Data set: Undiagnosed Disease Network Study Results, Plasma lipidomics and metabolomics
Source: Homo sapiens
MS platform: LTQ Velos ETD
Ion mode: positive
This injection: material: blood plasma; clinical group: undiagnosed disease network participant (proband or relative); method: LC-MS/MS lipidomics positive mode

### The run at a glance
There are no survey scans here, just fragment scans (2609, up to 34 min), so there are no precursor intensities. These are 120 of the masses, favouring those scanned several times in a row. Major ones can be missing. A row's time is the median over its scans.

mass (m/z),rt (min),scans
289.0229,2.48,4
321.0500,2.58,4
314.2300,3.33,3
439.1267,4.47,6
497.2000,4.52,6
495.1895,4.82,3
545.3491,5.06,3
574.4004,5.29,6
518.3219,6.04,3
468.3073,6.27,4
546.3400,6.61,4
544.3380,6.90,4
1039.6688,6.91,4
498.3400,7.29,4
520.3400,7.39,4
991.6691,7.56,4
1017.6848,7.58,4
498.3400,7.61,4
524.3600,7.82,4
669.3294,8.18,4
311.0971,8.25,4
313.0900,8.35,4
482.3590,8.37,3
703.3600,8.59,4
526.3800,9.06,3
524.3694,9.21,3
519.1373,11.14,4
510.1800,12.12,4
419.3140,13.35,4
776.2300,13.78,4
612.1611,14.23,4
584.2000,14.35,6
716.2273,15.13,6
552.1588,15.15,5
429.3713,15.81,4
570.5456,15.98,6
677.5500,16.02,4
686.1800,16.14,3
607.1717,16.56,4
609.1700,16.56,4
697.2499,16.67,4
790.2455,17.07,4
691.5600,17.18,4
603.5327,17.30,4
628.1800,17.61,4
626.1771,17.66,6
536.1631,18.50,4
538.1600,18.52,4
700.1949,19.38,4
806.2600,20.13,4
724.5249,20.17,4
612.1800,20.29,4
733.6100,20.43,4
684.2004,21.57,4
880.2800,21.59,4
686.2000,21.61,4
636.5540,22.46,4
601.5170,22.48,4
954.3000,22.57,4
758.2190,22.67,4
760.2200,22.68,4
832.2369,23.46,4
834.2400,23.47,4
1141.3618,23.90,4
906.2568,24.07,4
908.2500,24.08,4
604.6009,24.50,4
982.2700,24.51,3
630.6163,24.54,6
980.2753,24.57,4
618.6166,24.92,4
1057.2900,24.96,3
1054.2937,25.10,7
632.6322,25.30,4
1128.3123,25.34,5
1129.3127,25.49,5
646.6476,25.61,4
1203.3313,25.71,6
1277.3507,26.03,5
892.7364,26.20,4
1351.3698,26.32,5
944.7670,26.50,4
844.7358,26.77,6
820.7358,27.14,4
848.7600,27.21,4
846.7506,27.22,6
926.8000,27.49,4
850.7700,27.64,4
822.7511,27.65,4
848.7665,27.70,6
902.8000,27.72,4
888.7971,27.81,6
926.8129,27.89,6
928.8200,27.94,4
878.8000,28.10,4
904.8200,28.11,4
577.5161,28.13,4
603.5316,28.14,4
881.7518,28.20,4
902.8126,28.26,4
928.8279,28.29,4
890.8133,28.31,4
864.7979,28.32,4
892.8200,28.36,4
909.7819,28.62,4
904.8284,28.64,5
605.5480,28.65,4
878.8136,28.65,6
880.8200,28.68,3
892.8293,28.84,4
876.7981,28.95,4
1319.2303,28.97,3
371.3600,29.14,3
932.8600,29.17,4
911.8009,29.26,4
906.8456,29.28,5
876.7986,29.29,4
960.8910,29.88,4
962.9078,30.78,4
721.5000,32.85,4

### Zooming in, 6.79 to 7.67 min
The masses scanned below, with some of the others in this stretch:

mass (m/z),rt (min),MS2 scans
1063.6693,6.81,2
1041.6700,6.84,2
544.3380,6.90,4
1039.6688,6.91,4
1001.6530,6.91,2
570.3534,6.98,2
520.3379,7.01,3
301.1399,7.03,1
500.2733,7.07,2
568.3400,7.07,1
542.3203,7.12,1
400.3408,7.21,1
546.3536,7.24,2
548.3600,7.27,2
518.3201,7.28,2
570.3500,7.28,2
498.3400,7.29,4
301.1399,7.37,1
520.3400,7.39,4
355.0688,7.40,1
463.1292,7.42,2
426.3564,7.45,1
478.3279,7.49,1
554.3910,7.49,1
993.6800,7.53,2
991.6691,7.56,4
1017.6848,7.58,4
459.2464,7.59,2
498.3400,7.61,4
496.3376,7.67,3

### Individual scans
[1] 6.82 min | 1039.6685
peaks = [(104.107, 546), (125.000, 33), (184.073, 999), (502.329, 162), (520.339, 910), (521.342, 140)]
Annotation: Tentative composition C52H101N2O14P2+. Likely class: Glycerophospholipids.
Peaks: 104.107: C5H14NO+; 184.073: C5H15NO4P+

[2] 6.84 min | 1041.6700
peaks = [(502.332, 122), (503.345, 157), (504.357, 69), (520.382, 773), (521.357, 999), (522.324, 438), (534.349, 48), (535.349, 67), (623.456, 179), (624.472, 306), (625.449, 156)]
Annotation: Tentative composition C52H101N2O14P2+. The selected precursor is its M+2 isotope peak.

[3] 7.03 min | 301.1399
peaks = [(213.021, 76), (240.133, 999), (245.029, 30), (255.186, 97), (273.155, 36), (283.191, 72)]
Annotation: Tentative composition C16H22NaO4+. A better scan would help confirm this.

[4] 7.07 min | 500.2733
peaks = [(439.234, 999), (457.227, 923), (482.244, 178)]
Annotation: The ion is C23H44NNaO7P+. A better scan would help confirm this. Much of the strong signal is not assigned to this ion.

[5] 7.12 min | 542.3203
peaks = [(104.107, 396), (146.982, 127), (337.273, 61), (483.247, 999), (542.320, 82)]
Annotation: C26H50NNaO7P+; most likely C26H50NO7P as [M+Na]+. No structure assigned. Likely class: Glycerophospholipids.
Peaks: 104.107: C5H14NO+; 146.982: C2H5NaO4P+; 337.273: C21H37O3+; 483.247: C23H41NaO7P+ (C3H9N lost); 542.320: C26H50NNaO7P+ (precursor)

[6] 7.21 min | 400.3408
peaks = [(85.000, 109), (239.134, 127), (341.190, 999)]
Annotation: The ion is C23H46NO4+. A better scan would help confirm this. Much of the strong signal is not assigned to this ion.

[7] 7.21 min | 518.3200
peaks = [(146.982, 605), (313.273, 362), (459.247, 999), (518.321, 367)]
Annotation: A weak lead: LPC 16:0, C24H50NO7P, [M+Na]+.
Peaks: 146.982: C2H5NaO4P+; 313.273: C19H37O3+; 459.247: C21H41NaO7P+ (C3H9N lost); 518.321: C24H50NNaO7P+ (precursor)

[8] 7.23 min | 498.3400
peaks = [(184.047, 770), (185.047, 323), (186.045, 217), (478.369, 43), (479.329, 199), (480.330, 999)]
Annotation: Tentative composition C27H48NO7+. A better scan would help confirm this.
Peaks: 185.047: C11H7NO2+•; 480.330: C27H46NO6+ (H2O lost)

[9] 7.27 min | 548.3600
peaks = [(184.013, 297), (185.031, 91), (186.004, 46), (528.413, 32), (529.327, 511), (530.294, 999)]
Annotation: Tentative composition C28H53NO7P+. The selected precursor is its M+2 isotope peak.

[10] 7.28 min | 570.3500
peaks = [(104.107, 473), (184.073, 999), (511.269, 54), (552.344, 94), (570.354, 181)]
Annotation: Lipid LPC 22:5 (C30H52NO7P, [M+H]+); chains and positions are not fixed.
Peaks: 104.107: C5H14NO+; 184.073: C5H15NO4P+; 552.344: C30H51NO6P+ (H2O lost); 570.354: C30H53NO7P+ (precursor)

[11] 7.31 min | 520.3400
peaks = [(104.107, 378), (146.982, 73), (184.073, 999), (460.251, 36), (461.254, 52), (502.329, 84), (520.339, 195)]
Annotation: C26H51NO7P+; most likely C26H50NO7P as [M+H]+. No structure assigned. Likely class: Glycerophospholipids.
Peaks: 104.107: C5H14NO+; 184.073: C5H15NO4P+; 502.329: C26H49NO6P+ (H2O lost); 520.339: C26H51NO7P+ (precursor)

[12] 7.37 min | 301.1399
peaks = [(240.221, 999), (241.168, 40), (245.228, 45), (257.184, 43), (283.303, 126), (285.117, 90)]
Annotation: The ion is C16H22NaO4+. This ion alone may not settle the call.

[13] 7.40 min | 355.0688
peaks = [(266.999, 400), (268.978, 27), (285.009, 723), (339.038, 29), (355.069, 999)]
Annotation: Likely siloxane background ion.

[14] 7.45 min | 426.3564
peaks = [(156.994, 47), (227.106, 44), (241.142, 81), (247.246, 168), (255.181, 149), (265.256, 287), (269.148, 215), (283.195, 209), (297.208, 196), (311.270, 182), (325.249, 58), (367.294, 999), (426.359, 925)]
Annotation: Tentative composition C25H48NO4+. A better scan would help confirm this. Much of the strong signal is not assigned to this ion.

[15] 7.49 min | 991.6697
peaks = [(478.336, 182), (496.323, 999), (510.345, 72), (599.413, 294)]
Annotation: The ion is C48H101N2O14P2+. A better scan would help confirm this.
Peaks: 510.345: C25H54NO5P2+

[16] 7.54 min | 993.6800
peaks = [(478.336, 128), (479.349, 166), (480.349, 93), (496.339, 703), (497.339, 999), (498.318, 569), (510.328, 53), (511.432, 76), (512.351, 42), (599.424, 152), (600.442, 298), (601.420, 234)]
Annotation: Tentative composition C48H101N2O14P2+. The selected precursor is its M+2 isotope peak.

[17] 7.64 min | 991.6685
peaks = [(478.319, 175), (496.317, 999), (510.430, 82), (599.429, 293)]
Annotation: The ion is C48H101N2O14P2+. A better scan would help confirm this.
Peaks: 478.319: C24H50NO4P2+; 496.317: C27H47NO5P+; 510.430: C34H56NO2+

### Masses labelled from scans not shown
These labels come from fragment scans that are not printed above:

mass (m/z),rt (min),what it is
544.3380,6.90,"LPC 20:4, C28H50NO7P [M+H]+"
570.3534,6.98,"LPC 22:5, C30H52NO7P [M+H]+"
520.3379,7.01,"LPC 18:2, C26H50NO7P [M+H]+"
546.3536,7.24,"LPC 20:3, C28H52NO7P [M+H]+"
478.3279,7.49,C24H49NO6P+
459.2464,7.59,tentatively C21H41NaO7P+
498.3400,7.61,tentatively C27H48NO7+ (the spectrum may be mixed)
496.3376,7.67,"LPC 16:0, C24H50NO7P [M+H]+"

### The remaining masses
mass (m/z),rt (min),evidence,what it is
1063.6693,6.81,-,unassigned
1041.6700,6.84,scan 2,perhaps an isotope peak of C52H101N2O14P2+
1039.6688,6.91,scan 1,tentatively C52H101N2O14P2+
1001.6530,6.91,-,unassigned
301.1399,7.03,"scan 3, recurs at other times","tentatively C16H22NaO4+ (perhaps background, or a peak's tail)"
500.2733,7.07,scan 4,probably C23H44NNaO7P+ (the spectrum may be mixed)
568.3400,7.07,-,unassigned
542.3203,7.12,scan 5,probably C26H50NO7P [M+Na]+
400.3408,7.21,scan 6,probably C23H46NO4+ (the spectrum may be mixed)
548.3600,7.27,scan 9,perhaps an isotope peak of C28H53NO7P+
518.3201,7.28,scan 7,"tentatively LPC 16:0, C24H50NO7P [M+Na]+"
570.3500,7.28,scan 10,"LPC 22:5, C30H52NO7P [M+H]+"
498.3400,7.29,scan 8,tentatively C27H48NO7+
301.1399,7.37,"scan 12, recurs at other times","probably C16H22NaO4+ (perhaps background, or a peak's tail)"
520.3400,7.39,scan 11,probably C26H50NO7P [M+H]+
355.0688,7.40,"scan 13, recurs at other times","probably a siloxane background ion (perhaps background, or a peak's tail)"
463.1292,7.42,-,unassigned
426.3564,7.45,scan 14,tentatively C25H48NO4+ (the spectrum may be mixed)
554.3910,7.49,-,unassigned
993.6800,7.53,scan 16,perhaps an isotope peak of C48H101N2O14P2+
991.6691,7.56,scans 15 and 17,probably C48H101N2O14P2+
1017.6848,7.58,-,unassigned